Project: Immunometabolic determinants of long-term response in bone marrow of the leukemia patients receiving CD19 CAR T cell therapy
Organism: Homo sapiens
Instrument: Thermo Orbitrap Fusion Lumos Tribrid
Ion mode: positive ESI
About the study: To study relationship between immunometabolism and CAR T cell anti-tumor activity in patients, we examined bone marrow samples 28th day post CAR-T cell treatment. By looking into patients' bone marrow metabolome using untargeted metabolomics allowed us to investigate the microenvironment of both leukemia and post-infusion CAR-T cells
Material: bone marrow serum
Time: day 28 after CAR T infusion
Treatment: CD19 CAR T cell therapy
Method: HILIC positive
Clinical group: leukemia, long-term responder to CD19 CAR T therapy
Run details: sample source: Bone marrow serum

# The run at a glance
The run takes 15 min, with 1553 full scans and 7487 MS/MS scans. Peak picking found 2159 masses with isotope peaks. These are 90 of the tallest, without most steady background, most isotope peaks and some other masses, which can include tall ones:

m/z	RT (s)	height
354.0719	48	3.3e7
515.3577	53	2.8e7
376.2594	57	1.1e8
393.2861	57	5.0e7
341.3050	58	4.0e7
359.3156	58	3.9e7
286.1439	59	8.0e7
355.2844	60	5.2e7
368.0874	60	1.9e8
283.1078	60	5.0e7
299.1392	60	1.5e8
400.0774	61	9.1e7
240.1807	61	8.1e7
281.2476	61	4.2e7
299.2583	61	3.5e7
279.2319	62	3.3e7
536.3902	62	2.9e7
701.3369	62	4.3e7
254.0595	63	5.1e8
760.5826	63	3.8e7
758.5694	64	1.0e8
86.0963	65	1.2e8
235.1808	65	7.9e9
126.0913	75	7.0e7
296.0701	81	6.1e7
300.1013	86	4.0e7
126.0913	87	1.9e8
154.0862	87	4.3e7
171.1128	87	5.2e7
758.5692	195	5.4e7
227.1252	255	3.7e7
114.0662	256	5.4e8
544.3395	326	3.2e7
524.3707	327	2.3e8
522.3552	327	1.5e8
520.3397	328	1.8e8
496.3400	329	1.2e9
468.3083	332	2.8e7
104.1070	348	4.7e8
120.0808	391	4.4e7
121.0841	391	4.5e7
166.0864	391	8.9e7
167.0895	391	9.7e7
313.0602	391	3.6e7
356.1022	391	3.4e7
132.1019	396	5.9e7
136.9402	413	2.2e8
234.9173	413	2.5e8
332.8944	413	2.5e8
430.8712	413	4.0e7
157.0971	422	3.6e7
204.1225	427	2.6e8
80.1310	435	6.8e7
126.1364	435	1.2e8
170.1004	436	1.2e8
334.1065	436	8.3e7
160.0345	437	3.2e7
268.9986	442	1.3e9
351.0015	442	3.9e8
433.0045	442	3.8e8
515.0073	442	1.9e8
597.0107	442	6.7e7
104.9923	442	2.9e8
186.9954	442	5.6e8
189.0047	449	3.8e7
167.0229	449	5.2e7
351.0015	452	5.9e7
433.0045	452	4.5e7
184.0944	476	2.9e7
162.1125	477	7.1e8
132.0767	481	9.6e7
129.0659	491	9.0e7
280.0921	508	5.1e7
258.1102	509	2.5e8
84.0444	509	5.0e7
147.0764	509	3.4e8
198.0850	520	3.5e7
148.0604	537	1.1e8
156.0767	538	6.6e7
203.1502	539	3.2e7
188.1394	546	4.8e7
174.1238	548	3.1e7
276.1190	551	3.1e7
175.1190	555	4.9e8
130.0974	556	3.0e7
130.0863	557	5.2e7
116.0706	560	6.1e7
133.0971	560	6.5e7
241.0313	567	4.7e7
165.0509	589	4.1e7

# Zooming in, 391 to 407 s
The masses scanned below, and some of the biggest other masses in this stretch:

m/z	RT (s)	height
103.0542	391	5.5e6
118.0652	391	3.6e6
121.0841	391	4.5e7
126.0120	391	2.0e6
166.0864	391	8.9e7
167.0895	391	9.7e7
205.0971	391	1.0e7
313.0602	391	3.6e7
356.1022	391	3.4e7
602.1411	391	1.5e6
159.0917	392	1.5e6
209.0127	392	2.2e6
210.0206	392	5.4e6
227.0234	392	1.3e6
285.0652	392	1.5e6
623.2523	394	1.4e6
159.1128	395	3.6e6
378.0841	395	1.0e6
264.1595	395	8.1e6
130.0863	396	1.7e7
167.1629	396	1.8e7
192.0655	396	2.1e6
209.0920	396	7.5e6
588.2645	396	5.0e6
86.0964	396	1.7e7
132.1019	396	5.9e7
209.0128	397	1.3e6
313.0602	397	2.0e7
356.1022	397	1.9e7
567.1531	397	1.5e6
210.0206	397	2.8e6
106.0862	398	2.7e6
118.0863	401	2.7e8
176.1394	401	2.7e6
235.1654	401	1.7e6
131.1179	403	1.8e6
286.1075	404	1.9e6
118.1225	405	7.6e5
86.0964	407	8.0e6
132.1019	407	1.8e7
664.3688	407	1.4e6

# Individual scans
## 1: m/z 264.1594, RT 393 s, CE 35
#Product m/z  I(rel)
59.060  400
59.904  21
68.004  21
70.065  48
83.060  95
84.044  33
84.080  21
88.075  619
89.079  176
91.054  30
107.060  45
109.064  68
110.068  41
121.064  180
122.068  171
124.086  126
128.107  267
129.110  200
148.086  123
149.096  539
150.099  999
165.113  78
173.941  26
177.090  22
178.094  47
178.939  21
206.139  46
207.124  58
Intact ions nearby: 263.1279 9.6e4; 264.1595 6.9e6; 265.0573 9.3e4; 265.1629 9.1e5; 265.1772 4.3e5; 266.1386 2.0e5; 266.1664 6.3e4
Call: Ion C15H22NO3+, likely [M+H]+ of C15H21NO3; structure open. Much of the strong signal is not assigned to this ion.

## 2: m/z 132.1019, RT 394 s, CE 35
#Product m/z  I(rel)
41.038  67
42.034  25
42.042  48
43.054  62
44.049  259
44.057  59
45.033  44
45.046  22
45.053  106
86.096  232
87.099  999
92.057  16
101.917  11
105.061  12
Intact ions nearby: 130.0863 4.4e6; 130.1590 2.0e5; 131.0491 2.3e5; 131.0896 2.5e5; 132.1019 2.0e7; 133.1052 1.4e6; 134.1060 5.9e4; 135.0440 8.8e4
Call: Composition C6H14NO2+; not identified further. Much of the strong signal is not assigned to this ion.

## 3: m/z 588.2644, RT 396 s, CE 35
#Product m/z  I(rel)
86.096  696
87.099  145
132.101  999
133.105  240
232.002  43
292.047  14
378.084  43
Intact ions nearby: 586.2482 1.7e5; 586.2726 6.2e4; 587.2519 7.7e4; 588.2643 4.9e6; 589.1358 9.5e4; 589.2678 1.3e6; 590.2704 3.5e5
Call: Tentative composition C27H42NO13+. A better scan would help confirm this.
Annotated peaks:
  86.096 C5H12N+
  132.101 C6H14NO2+

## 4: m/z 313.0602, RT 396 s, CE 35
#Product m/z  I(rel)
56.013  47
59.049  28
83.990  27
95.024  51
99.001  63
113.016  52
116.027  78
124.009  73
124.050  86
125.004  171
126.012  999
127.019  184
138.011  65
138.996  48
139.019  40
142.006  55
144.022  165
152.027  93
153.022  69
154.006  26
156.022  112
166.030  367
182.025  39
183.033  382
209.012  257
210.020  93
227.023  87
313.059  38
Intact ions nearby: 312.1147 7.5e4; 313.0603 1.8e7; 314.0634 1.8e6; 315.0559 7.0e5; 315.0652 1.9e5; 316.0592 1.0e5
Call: Level 4: C11H13N4O5S+.
Annotated peaks:
  56.013 C2H2NO+
  95.024 C4H3N2O+
  99.001 C3H3N2S+
  113.016 C4H5N2S+
  116.027 C3H6N3S+
  124.050 C5H6N3O+
  125.004 C4H3N3S+•
  126.012 C4H4N3S+
  127.019 C4H5N3S+•
  138.011 C5H4N3S+
  138.996 C5H3N2OS+
  142.006 C4H4N3OS+
  144.022 C4H6N3OS+
  152.027 C6H6N3S+
  153.022 C5H5N4S+
  156.022 C5H6N3OS+
  166.030 C6H6N4S+•
  183.033 C6H7N4OS+
  209.012 C7H5N4O2S+
  227.023 C7H7N4O3S+ (C4H6O2 lost)
  313.059 C11H13N4O5S+ (precursor)

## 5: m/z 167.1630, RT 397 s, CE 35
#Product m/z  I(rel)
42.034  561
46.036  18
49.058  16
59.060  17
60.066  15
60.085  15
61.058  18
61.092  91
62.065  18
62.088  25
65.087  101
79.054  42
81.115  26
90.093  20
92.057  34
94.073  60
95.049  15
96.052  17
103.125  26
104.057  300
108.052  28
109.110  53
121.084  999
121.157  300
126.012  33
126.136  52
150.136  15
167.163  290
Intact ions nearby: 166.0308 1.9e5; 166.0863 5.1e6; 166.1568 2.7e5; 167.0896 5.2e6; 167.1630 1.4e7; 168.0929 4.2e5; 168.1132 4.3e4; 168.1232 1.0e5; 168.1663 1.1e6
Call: Losses from the precursor: CH2O2 to 121.157.

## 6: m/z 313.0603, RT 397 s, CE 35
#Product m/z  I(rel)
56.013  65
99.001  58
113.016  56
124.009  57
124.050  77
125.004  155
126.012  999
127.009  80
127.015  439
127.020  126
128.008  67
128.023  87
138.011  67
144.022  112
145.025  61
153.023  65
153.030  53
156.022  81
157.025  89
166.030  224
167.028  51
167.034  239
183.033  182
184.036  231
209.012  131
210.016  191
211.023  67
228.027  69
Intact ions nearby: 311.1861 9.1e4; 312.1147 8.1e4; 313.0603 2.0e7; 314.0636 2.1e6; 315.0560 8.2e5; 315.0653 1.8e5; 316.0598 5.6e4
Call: Small ions: 124.050 C5H6N3O+, 56.013 C2H2NO+.

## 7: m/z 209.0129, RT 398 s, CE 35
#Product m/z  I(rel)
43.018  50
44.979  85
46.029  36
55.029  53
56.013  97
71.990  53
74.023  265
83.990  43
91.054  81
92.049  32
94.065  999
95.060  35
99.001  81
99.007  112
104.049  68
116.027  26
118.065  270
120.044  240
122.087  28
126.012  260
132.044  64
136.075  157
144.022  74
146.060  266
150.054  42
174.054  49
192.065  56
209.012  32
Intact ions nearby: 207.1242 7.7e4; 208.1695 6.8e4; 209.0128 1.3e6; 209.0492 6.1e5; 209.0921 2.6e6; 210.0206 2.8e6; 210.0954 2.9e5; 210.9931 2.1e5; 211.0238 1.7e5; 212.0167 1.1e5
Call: Comes out with scan 4, which has this ion among its fragments, so it may be a piece broken off in the ion source. Without that clue: Small ions: 99.007 C4H3O3+, 56.013 C2H2NO+, 55.029 C2H3N2+, 43.018 C2H3O+. The spectrum may be mixed.

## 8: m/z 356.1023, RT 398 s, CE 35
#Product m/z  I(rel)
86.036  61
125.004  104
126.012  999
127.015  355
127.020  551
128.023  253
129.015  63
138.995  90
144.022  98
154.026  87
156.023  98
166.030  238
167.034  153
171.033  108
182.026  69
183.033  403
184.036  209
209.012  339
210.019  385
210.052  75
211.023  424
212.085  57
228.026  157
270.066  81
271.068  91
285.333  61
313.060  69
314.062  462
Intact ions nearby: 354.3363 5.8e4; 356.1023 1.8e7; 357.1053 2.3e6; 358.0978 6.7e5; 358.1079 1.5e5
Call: [M+H]+ of C13H17N5O5S; best candidate, uncertain: CC1NC(=O)C1NC(=O)C(=NOC(C)(C)C(=O)O)c1csc(N)n1.
Possible structures for C13H17N5O5S [M+H]+ (probability):
  CC1NC(=O)C1NC(=O)C(=NOC(C)(C)C(=O)O)c1csc(N)n1 (0.51)
  CC1C(NC(=O)C(=N)c2csc(N)n2)C(=O)N1OC(=O)C(C)(C)O (0.10)
  not listed (0.39)
Annotated peaks:
  125.004 C4H3N3S+•
  126.012 C4H4N3S+
  127.020 C4H5N3S+•
  138.995 C5H3N2OS+
  144.022 C4H6N3OS+
  156.023 C5H6N3OS+
  166.030 C6H6N4S+•
  167.034 C8H7O4+
  171.033 C5H7N4OS+
  182.026 C8H8NO2S+
  183.033 C6H7N4OS+
  184.036 C8H8O5+•
  209.012 C7H5N4O2S+
  210.019 C7H6N4O2S+•
  212.085 C9H14N3OS+
  313.060 C11H13N4O5S+ (C2H5N lost)

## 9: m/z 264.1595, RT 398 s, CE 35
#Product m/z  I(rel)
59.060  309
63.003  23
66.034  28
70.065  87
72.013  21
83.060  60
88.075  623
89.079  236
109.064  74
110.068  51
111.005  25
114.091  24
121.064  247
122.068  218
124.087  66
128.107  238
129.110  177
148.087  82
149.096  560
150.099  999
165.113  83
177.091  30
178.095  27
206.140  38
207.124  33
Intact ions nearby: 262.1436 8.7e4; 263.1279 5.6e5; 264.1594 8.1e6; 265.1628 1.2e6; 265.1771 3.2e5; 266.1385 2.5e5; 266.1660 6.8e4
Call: Ion C15H22NO3+, likely [M+H]+ of C15H21NO3; structure open. Much of the strong signal is not assigned to this ion.

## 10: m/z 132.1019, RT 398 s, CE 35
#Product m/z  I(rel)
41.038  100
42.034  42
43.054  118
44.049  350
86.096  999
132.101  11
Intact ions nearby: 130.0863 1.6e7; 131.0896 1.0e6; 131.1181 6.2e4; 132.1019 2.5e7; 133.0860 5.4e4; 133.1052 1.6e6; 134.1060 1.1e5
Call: Composition C6H14NO2+; not identified further.
Annotated peaks:
  41.038 C3H5+ (C3H9NO2 lost)
  42.034 C2H4N+ (C4H10O2 lost)
  43.054 C3H7+ (C3H7NO2 lost)
  44.049 C2H6N+ (C4H8O2 lost)
  86.096 C5H12N+ (CH2O2 lost)
  132.101 C6H14NO2+ (precursor)

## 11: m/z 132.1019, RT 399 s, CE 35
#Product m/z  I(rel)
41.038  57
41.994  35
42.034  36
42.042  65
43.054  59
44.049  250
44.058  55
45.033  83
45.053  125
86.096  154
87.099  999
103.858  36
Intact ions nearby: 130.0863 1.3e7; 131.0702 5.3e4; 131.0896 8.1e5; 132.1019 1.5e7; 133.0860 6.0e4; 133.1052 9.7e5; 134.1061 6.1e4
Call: Composition C6H14NO2+; not identified further. Much of the strong signal is not assigned to this ion.

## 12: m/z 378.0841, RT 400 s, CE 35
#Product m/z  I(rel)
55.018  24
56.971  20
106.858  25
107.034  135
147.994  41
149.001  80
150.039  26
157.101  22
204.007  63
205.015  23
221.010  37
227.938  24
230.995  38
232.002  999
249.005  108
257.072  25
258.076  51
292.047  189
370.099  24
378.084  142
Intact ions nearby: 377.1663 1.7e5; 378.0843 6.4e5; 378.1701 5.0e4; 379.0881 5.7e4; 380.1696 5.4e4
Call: [M+Na]+ of C13H17N5O5S; best candidate, uncertain: CC1NC(=O)C1NC(=O)C(=NOC(C)(C)C(=O)O)c1csc(N)n1. This ion alone may not settle the call.
Annotated peaks:
  107.034 C3H7O4+
  147.994 C4H3N3NaS+
  149.001 C3H5N2O3S+
  249.005 C7H6N4NaO3S+
  378.084 C13H17N5NaO5S+ (precursor)

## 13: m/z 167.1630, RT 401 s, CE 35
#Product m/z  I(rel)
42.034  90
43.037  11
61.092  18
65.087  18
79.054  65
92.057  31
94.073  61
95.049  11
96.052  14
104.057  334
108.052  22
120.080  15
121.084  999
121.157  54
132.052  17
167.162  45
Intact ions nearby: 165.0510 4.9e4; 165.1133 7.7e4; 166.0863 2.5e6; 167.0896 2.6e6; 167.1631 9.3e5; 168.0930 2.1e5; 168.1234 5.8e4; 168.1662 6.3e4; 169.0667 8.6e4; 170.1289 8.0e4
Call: No annotation. The spectrum may be mixed.

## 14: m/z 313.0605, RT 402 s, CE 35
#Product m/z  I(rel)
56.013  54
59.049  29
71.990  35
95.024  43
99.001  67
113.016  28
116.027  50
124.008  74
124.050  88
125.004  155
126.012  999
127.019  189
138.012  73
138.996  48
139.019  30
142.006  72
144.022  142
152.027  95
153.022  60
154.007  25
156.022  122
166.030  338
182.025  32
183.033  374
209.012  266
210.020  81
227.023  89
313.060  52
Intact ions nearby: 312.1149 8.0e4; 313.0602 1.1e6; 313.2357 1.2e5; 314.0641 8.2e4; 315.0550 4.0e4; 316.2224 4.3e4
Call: Small ions: 124.050 C5H6N3O+, 56.013 C2H2NO+. Tentative formulas, best first: C11H13N4O5S+, score 0.47.

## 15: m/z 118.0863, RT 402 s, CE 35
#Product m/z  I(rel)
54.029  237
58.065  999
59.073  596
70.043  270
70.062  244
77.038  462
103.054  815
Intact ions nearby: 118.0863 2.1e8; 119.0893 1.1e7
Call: Composition C5H12NO2+; not identified further. Much of the strong signal is not assigned to this ion.

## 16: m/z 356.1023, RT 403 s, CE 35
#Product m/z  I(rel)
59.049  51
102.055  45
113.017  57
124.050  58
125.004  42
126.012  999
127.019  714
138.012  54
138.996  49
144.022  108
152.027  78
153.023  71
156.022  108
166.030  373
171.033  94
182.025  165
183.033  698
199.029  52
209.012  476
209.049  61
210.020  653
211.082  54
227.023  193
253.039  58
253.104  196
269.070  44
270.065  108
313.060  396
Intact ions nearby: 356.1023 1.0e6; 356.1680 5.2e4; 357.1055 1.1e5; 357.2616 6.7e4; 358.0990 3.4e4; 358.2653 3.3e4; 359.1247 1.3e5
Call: Elutes with scan 12, and together they fit one molecule, C13H17N5O5S, as [M+Na]+ there and [M+H]+ here. [M+H]+ of C13H17N5O5S; best candidate, uncertain: CC1NC(=O)C1NC(=O)C(=NOC(C)(C)C(=O)O)c1csc(N)n1.
Possible structures for C13H17N5O5S [M+H]+ (probability):
  CC1NC(=O)C1NC(=O)C(=NOC(C)(C)C(=O)O)c1csc(N)n1 (0.68)
  not listed (0.32)
Annotated peaks:
  59.049 C3H7O+
  102.055 C4H8NO2+
  113.017 C4H5N2S+
  124.050 C5H6N3O+
  126.012 C4H4N3S+
  127.019 C4H5N3S+•
  138.012 C5H4N3S+
  138.996 C5H3N2OS+
  144.022 C4H6N3OS+
  152.027 C6H6N3S+
  153.023 C5H5N4S+
  156.022 C5H6N3OS+
  166.030 C6H6N4S+•
  171.033 C5H7N4OS+
  182.025 C6H6N4OS+•
  183.033 C6H7N4OS+
  209.012 C7H5N4O2S+
  209.049 C8H9N4OS+
  210.020 C7H6N4O2S+•
  211.082 C8H11N4O3+
  227.023 C7H7N4O3S+
  253.104 C11H15N3O4+•
  270.065 C9H12N5O3S+ (C4H6O2 lost)
  313.060 C11H13N4O5S+ (C2H5N lost)

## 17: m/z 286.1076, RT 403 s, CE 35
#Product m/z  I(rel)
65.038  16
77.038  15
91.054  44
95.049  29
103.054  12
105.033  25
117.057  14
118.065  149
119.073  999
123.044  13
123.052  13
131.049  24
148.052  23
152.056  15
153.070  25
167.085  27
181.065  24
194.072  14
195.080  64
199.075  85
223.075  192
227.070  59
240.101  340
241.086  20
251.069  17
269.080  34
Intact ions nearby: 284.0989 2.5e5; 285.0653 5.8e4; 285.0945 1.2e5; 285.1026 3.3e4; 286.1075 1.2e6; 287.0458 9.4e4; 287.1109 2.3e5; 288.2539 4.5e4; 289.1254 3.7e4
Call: Ion C16H16NO4+, likely [M+H]+ of C16H15NO4; structure open.
Possible structures for C16H15NO4 [M+H]+ (probability):
  NC(Cc1ccc(Oc2ccc(C=O)cc2)cc1)C(=O)O (in silico) (0.18)
  not listed (0.82)
Annotated peaks:
  91.054 C7H7+
  118.065 C8H8N+
  119.073 C8H9N+•
  195.080 C14H11O+ (C2H5NO3 lost)
  199.075 C13H11O2+ (C3H5NO2 lost)
  223.075 C15H11O2+ (CH5NO2 lost)
  227.070 C14H11O3+ (C2H5NO lost)
  240.101 C15H14NO2+ (CH2O2 lost)

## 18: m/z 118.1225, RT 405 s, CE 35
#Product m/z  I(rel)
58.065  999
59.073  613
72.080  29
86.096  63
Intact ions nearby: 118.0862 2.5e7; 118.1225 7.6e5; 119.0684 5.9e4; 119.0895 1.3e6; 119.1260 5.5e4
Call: Ion C6H16NO+, likely [M+H]+ of C6H15NO; structure open. The spectrum may be mixed.
Possible structures for C6H16NO [M]+ (probability):
  2-methylcholine, CC(O)C[N+](C)(C)C (0.12)
  3-hydroxypropyl(trimethyl)azanium, C[N+](C)(C)CCCO (0.04)
  not listed (0.84)
Annotated peaks:
  58.065 C3H8N+ (C3H8O lost)
  86.096 C5H12N+ (CH4O lost)

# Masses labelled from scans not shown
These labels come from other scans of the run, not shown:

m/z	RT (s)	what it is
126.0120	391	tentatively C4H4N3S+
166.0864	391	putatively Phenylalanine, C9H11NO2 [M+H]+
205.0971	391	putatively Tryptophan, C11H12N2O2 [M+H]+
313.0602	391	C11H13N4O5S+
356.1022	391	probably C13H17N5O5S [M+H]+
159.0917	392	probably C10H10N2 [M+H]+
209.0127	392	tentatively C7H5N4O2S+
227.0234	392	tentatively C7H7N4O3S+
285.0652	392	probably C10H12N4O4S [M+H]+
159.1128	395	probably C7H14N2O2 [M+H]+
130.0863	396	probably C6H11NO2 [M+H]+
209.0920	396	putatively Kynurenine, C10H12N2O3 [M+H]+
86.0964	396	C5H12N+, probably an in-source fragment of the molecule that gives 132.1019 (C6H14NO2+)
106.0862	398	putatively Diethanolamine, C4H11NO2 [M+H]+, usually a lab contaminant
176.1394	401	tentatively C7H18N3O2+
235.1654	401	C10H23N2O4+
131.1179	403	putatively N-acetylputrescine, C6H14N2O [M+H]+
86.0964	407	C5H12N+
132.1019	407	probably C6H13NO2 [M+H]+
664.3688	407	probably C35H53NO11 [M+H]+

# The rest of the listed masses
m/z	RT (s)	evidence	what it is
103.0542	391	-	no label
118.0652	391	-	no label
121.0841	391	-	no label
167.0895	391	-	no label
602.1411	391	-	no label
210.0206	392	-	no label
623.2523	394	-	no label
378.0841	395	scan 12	tentatively CC1NC(=O)C1NC(=O)C(=NOC(C)(C)C(=O)O)c1csc(N)n1, C13H17N5O5S [M+Na]+
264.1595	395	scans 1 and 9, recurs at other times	probably C15H21NO3 [M+H]+ (the spectrum may be mixed) (perhaps background, or a peak's tail)
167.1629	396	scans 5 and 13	no label
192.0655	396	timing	probably [M+H-NH3]+ of the molecule that gives 209.0920 (putatively Kynurenine)
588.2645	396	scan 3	tentatively C27H42NO13+
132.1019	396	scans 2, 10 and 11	probably C6H14NO2+ (the spectrum may be mixed)
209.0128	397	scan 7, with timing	probably an in-source fragment of the molecule that gives 356.1022 (C13H17N5O5S)
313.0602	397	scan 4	C11H13N4O5S+
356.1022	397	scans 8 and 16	tentatively CC1NC(=O)C1NC(=O)C(=NOC(C)(C)C(=O)O)c1csc(N)n1, C13H17N5O5S [M+H]+
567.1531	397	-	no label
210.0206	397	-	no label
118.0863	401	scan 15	probably C5H12NO2+ (the spectrum may be mixed)
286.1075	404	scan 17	probably C16H15NO4 [M+H]+
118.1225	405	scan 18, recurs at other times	probably C6H15NO [M+H]+ (the spectrum may be mixed) (perhaps background, or a peak's tail)

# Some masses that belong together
- At 396 s, 2 masses probably come from one molecule, putatively Kynurenine (C10H12N2O3): 209.0920 [M+H]+ and 192.0655 [M+H-NH3]+.
- At 397 s, 2 masses probably come from one molecule, tentatively CC1NC(=O)C1NC(=O)C(=NOC(C)(C)C(=O)O)c1csc(N)n1 (C13H17N5O5S): 356.1022 [M+H]+ and 209.0128 fragment.